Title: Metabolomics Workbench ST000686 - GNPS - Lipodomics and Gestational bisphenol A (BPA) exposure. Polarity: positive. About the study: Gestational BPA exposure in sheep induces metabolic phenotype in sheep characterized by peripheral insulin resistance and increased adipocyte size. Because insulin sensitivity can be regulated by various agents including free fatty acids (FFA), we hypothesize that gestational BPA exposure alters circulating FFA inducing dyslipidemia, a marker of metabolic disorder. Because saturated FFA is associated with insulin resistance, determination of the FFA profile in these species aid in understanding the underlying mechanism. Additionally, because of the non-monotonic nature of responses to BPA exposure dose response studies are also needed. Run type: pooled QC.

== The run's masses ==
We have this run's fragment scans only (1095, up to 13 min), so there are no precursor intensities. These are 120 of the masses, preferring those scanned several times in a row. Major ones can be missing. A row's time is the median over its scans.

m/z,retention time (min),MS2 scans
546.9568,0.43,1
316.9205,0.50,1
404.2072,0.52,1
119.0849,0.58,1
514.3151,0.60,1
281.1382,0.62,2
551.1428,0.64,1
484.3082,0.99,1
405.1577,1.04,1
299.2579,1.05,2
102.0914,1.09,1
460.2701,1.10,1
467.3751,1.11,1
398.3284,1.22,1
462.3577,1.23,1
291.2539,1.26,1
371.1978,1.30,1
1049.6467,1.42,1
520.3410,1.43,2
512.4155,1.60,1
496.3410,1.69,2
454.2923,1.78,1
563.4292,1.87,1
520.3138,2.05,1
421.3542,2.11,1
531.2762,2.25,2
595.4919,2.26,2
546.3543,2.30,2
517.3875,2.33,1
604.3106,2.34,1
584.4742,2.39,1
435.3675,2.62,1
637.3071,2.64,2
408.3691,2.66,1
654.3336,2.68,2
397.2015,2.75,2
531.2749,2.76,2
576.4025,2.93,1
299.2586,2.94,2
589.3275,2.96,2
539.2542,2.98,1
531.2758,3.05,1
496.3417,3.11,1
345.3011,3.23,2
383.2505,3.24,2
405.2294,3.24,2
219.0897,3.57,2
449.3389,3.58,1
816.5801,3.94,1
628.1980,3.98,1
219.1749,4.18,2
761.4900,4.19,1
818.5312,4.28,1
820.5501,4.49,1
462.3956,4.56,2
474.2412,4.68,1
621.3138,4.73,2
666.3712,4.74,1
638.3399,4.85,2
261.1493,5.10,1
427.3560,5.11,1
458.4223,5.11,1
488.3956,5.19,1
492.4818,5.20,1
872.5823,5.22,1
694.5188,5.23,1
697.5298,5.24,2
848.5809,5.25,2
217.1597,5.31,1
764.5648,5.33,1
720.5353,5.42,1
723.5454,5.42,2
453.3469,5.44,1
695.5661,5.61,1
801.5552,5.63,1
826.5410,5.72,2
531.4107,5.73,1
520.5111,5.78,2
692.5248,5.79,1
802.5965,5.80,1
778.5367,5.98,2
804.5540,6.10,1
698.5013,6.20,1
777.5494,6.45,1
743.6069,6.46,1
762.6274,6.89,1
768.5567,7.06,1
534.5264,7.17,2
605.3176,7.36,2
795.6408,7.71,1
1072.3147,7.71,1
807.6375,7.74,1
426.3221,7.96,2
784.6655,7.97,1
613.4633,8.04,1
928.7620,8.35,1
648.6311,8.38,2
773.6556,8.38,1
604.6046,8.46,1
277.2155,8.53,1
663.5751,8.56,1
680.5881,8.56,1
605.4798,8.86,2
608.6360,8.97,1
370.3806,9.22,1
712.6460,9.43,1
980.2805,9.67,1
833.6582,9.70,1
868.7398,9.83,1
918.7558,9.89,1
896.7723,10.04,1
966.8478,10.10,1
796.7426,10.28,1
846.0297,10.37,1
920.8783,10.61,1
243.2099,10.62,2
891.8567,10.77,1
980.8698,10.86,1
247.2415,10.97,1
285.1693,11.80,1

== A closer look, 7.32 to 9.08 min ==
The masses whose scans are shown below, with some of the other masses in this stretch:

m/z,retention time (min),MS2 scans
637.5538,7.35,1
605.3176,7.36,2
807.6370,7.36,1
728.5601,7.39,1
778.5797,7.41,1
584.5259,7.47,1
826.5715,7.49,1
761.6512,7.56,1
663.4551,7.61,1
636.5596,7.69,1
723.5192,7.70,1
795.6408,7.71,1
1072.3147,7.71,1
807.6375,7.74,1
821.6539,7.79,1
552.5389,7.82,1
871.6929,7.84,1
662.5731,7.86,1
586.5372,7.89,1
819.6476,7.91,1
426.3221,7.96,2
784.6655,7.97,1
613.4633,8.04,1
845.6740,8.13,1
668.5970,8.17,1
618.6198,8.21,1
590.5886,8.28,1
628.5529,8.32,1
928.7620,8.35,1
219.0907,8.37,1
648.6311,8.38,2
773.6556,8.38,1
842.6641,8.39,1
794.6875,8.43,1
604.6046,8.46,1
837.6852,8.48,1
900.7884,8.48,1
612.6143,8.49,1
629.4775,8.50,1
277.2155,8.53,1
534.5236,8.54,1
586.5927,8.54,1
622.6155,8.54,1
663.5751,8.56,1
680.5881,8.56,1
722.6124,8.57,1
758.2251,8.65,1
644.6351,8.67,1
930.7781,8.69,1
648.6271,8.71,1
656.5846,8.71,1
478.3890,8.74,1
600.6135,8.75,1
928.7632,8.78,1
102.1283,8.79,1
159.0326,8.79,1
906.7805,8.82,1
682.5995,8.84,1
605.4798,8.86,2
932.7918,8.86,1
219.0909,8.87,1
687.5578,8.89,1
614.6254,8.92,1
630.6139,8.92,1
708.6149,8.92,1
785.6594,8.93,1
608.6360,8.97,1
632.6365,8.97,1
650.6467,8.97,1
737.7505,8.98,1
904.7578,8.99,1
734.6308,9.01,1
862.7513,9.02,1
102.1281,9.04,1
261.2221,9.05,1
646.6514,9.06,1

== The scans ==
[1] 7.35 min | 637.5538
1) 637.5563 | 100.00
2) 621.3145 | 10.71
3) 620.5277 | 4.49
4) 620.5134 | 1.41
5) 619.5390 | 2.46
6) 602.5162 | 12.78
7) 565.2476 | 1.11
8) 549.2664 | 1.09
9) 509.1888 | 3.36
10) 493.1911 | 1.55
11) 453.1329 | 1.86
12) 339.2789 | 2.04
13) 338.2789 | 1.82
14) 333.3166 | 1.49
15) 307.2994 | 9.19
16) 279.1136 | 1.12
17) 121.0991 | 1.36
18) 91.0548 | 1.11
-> Precursor loses H2O to 619.5390, H2O + NH3 to 602.5162. Small ions: 91.0548 C7H7+. Formula: undetermined. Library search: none.

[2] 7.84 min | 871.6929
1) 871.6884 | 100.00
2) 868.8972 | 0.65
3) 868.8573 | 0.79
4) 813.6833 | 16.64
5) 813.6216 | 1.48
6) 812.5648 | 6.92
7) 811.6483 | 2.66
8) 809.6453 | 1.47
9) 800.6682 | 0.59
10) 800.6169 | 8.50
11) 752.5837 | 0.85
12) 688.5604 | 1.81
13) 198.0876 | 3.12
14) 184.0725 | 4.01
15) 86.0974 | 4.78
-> Fragments: 813.6833 C47H94N2O6P+, 809.6453 C48H90O7P+, 800.6169 C45H87NO8P+, 688.5604 C39H79NO6P+, 198.0876 C6H17NO4P+, 184.0725 C5H15NO4P+. Ion C49H96N2O8P+, likely [M+NH4]+ of C49H92NO8P; structure open.

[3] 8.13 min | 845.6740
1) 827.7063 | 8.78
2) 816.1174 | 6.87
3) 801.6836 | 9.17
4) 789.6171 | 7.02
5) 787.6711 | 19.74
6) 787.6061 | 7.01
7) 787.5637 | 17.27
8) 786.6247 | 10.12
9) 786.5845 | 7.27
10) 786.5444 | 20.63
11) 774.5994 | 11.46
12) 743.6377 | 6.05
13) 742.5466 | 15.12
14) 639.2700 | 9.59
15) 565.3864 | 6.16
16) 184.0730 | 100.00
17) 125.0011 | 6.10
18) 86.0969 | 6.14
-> Fragment formulas: 801.6836 C46H94N2O6P+, 774.5994 C43H85NO8P+, 565.3864 C29H58O8P+, 184.0730 C5H15NO4P+, 86.0969 C5H12N+. Ion C47H94N2O8P+, likely [M+NH4]+ of C47H90NO8P; structure open.

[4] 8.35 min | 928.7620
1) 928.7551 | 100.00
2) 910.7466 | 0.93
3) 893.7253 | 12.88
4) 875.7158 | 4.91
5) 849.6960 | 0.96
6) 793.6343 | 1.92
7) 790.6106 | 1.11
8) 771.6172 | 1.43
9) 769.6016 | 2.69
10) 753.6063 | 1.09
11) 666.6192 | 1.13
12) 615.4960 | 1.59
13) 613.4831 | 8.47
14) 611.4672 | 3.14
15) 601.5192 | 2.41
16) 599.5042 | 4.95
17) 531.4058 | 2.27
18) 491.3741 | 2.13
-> Best ion formula, uncertain: C57H102NO8+.

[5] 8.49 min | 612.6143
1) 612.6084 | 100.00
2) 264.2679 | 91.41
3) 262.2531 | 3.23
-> Formula candidates: C39H82NOS+, score 0.11. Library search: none.

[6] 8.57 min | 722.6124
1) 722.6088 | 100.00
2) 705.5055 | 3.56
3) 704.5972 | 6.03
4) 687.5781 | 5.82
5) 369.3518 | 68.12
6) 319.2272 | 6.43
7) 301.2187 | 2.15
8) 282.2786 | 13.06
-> Assigned ions: 369.3518 C27H45+, 319.2272 C20H31O3+, 282.2786 C18H36NO+. Probably CE 20:4;O2, C47H76O4, as [M+NH4]+.

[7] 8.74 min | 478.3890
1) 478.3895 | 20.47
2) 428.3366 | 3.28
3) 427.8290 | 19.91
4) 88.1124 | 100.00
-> Best ion formula, uncertain: C29H52NO4+. This scan alone may not settle the call.

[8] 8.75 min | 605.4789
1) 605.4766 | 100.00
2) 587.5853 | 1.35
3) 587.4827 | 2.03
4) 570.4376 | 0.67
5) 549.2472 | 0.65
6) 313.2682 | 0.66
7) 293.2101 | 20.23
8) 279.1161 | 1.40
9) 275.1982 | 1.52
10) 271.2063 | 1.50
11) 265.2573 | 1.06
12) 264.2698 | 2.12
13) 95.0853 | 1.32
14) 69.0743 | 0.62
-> Best ion formula, uncertain: C37H65O6+. This scan alone may not settle the call.

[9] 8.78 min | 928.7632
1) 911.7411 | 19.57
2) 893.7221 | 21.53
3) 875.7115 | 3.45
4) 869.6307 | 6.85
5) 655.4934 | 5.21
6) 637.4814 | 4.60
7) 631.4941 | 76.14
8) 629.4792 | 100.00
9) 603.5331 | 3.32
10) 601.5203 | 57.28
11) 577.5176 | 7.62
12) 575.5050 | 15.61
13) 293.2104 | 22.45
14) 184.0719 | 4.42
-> Assigned ions: 893.7221 C57H97O7+, 631.4941 C39H67O6+, 629.4792 C39H65O6+, 601.5203 C39H69O4+, 577.5176 C37H69O4+, 293.2104 C18H29O3+. Ion C57H102NO8+, likely [M+NH4]+ of C57H98O8; structure open. Likely class: Glycerolipids.

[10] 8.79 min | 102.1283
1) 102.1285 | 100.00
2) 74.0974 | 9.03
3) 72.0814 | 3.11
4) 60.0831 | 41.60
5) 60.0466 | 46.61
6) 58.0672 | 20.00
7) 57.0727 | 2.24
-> Precursor loses C2H4 to 74.0974. Best ion formula, uncertain: C6H16N+. Possibly formed in the source. Much of the strong signal is not assigned to this ion.

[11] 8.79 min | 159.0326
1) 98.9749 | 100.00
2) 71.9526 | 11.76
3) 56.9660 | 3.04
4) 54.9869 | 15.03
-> Reads as inorganic or metal-containing ion.

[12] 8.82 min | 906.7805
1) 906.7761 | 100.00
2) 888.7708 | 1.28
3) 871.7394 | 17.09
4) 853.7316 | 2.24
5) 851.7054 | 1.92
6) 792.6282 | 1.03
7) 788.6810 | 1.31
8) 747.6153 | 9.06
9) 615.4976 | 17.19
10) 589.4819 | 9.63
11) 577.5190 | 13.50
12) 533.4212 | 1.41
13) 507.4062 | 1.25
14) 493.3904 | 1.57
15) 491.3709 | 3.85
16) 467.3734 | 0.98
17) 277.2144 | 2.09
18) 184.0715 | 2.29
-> Precursor loses H2O + NH3 to 871.7394. Assigned product ions: 871.7394 C55H99O7+, 589.4819 C37H65O5+, 577.5190 C37H69O4+. The ion is C55H104NO8+. Likely class: Glycerolipids.

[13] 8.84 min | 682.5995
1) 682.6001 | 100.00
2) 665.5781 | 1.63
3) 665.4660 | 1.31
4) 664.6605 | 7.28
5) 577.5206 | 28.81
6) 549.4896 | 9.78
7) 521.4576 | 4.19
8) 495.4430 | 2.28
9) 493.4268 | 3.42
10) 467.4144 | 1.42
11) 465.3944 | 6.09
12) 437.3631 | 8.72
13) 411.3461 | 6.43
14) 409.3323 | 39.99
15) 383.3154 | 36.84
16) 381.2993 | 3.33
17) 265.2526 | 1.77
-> Assigned ions: 437.3631 C27H49O4+, 409.3323 C25H45O4+, 383.3154 C23H43O4+. The ion is C41H80NO6+. Likely class: Glycerolipids.

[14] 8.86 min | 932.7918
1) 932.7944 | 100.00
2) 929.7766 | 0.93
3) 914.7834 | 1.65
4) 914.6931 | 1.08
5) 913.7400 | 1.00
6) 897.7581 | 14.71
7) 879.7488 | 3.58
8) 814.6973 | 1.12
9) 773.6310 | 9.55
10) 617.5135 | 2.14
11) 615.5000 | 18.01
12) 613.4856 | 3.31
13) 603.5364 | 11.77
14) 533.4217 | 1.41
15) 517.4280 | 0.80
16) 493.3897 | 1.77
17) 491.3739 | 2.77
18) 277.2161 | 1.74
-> Assigned product ions: 897.7581 C57H101O7+, 615.5000 C39H67O5+. Best ion formula, uncertain: C57H106NO8+.

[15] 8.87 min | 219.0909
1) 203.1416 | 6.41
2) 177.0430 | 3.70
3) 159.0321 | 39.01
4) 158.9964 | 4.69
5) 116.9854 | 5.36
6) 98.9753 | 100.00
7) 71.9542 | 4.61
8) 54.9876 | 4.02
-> Reads as metal adduct ion.

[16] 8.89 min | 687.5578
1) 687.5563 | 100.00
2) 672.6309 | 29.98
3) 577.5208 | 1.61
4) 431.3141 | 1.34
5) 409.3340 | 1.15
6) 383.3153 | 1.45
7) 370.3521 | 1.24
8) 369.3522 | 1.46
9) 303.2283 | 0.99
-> Best ion formula, uncertain: C41H76NaO6+. This ion alone may not settle the call.

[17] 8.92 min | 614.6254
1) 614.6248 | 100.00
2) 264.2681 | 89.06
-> Best ion formula, uncertain: C42H80NO+. This scan alone may not settle the call.

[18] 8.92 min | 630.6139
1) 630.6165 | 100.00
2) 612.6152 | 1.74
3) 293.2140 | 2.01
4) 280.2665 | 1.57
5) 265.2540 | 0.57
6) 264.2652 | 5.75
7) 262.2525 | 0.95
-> Ion C40H81NNaO2+, likely [M+Na]+ of C40H81NO2; structure open. This ion alone may not settle the call.

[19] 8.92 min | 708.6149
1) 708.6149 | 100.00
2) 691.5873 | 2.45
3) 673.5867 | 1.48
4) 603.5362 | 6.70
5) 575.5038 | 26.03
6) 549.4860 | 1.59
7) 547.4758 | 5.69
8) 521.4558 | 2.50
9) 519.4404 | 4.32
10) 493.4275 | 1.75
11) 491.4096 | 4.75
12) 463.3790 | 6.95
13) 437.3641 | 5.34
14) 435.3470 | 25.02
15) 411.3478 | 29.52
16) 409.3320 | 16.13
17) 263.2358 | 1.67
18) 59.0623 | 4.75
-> Assigned ions: 575.5038 C37H67O4+, 463.3790 C29H51O4+, 437.3641 C27H49O4+, 435.3470 C27H47O4+, 411.3478 C25H47O4+, 409.3320 C25H45O4+. The ion is C43H82NO6+.

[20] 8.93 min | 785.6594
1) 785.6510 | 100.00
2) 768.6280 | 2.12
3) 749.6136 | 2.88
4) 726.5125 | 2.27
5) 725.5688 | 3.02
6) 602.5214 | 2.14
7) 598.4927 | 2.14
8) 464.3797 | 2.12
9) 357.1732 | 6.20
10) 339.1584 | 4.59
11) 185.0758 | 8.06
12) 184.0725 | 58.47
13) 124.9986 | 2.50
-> Assigned product ions: 184.0725 C5H15NO4P+, 124.9986 C4HN2O3+. [M+H]+ of SM 40:2;O2, C45H89N2O6P (rule-based lipid annotation). Sum composition; the individual chains are not resolved.

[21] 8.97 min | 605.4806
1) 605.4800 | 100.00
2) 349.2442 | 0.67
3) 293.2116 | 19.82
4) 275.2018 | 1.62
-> Fragment formulas: 293.2116 C18H29O3+, 275.2018 C18H27O2+. Best ion formula, uncertain: C37H65O6+. Likely class: Fatty Acyls.

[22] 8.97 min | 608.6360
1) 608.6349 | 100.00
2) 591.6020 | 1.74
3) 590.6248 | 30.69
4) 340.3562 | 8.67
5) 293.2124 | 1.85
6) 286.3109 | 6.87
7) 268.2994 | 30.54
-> Elutes with scan 18, and together they fit one molecule, C40H81NO2, as [M+Na]+ there and [M+H]+ here. So this ion is probably C40H82NO2+.

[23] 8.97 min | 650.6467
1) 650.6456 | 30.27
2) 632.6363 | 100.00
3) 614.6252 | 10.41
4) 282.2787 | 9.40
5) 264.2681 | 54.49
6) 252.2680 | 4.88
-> Peaks explained: 632.6363 C42H82NO2+, 614.6252 C42H80NO+, 264.2681 C18H34N+. ceramide; Cer 18:1;O2/24:0; C42H83NO3; [M+H]+. Double-bond positions are not determined.

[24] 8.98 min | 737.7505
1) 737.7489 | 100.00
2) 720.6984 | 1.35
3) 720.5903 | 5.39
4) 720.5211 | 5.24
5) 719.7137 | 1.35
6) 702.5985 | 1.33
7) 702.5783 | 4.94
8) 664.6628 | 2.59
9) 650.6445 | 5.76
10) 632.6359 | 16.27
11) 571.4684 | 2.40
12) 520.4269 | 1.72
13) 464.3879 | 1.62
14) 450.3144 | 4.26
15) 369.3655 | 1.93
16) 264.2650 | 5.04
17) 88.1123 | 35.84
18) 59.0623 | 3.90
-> Small ions: 88.1123 C5H14N+. Formula candidates: C47H97N2O3+, score 0.16. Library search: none.

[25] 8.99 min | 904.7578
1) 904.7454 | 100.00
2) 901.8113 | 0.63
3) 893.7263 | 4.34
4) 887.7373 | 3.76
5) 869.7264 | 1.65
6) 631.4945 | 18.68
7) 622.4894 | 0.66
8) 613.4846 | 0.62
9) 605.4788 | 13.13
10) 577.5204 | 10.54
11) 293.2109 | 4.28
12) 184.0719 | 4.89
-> Peaks explained: 631.4945 C39H67O6+, 605.4788 C37H65O6+. Best ion formula, uncertain: C55H102NO8+.

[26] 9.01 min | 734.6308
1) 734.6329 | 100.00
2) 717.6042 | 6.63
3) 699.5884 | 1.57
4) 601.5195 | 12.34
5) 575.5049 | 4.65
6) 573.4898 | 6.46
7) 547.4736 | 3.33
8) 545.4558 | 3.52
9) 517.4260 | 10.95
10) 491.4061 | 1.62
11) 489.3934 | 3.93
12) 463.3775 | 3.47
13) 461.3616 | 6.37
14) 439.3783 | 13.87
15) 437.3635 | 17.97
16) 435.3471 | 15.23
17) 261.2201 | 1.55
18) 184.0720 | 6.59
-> Assigned ions: 601.5195 C39H69O4+, 439.3783 C27H51O4+, 437.3635 C27H49O4+, 435.3471 C27H47O4+. Lipid: TG 42:3 (C45H80O6, [M+NH4]+). Only the total of carbons and double bonds is known.

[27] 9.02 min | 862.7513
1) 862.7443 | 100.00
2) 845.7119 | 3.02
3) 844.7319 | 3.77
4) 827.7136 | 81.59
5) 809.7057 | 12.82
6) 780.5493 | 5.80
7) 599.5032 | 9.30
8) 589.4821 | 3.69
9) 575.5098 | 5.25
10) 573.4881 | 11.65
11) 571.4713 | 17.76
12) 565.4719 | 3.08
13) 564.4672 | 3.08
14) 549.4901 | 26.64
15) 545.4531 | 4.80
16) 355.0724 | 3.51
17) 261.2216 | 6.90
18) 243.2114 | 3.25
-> Ion C53H100NO7+, likely [M+NH4]+ of C53H96O7; structure open.

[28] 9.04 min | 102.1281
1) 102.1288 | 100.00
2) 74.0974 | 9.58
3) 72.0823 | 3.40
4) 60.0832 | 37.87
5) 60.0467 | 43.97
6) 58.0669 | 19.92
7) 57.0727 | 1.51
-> Precursor loses C2H4 to 74.0974. Best ion formula, uncertain: C6H16N+. Much of the strong signal is not assigned to this ion.

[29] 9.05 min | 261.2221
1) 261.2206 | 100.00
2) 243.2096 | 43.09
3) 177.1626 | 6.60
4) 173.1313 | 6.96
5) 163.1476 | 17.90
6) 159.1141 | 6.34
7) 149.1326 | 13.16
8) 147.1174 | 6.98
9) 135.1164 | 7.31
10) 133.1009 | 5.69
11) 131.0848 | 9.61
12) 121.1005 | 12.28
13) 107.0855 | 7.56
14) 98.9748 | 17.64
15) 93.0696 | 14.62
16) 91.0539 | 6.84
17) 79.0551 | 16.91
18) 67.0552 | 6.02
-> Precursor loses H2O to 243.2096. Tentatively the lipid FA 18:3 (C18H30O2, [M+H-H2O]+).

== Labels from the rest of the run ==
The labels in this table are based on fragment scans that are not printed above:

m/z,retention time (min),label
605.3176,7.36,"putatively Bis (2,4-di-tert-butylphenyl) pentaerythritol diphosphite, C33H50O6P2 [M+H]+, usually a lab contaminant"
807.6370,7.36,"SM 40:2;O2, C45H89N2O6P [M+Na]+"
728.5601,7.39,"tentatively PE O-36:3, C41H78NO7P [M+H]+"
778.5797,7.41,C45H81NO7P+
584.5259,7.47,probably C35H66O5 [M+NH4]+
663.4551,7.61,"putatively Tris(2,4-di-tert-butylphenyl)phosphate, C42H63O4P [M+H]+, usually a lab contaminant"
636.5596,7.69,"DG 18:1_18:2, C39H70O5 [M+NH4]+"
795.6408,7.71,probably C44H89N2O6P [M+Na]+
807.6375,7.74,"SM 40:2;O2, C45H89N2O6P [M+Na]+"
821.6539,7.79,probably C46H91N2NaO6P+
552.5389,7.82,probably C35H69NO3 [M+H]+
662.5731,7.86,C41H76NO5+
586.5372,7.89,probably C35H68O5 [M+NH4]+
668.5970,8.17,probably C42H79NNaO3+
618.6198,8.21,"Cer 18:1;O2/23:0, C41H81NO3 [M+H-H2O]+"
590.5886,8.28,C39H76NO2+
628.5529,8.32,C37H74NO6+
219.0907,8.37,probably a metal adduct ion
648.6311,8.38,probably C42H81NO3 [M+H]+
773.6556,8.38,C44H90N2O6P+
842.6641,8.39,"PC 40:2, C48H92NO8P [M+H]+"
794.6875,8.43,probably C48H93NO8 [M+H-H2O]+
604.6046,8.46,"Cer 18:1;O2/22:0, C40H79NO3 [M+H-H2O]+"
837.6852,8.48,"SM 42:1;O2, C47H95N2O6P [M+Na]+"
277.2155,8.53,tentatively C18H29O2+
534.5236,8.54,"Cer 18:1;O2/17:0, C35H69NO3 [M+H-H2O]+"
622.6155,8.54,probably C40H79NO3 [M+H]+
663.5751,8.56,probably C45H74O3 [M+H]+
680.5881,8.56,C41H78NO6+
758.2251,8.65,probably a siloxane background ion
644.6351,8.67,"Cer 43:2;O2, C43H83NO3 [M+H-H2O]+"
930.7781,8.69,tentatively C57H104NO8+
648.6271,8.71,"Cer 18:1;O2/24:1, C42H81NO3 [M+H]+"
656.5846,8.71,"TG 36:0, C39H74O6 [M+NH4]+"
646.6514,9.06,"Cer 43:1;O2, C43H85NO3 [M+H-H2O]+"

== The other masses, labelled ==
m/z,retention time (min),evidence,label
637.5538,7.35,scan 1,not assigned
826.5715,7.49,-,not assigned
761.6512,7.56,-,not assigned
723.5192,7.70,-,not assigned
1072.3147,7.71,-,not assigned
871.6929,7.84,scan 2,probably C49H92NO8P [M+NH4]+
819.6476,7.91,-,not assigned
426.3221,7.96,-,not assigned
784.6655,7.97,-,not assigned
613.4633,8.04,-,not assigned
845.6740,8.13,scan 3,probably C47H90NO8P [M+NH4]+
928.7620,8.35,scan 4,tentatively C57H102NO8+
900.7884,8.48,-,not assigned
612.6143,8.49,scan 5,not assigned
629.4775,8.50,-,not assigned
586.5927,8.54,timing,probably [M+H-2H2O]+ of the molecule that gives 604.6046 (Cer 18:1;O2/22:0)
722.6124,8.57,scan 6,"likely CE 20:4;O2, C47H76O4 [M+NH4]+"
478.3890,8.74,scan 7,tentatively C29H52NO4+
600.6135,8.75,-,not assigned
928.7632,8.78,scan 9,probably C57H98O8 [M+NH4]+
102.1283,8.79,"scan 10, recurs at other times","tentatively C6H16N+ (the spectrum may be mixed) (perhaps background, or a peak's tail)"
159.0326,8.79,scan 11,probably an inorganic or metal-containing ion
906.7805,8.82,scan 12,C55H104NO8+
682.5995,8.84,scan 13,C41H80NO6+
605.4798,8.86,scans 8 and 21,tentatively C37H65O6+
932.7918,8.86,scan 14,tentatively C57H106NO8+
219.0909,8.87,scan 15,probably a metal adduct ion
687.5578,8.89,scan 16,tentatively C41H76NaO6+
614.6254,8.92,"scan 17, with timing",probably [M+H-2H2O]+ of the molecule that gives 650.6467 (Cer 18:1;O2/24:0)
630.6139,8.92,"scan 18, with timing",probably [M+Na]+ of the molecule that gives 608.6360 (C40H81NO2)
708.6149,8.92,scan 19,C43H82NO6+
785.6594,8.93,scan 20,"SM 40:2;O2, C45H89N2O6P [M+H]+"
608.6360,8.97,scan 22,probably C40H81NO2 [M+H]+
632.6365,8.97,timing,probably [M+H-H2O]+ of the molecule that gives 650.6467 (Cer 18:1;O2/24:0)
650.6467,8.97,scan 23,"Cer 18:1;O2/24:0, C42H83NO3 [M+H]+"
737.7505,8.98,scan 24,not assigned
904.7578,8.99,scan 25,tentatively C55H102NO8+
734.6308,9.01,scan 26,"TG 42:3, C45H80O6 [M+NH4]+"
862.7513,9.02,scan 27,probably C53H96O7 [M+NH4]+
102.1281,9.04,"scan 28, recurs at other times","tentatively C6H16N+ (the spectrum may be mixed) (perhaps background, or a peak's tail)"
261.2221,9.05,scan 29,"tentatively FA 18:3, C18H30O2 [M+H-H2O]+"

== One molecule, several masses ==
- At 8.46 min, 2 masses probably come from one molecule, Cer 18:1;O2/22:0 (C40H79NO3): 604.6046 [M+H-H2O]+ and 586.5927 [M+H-2H2O]+.
- At 8.97 min, 2 masses probably come from one molecule, C40H81NO2: 608.6360 [M+H]+ and 630.6139 [M+Na]+.
- At 8.97 min, 3 masses probably come from one molecule, Cer 18:1;O2/24:0 (C42H83NO3): 650.6467 [M+H]+, 632.6365 [M+H-H2O]+ and 614.6254 [M+H-2H2O]+.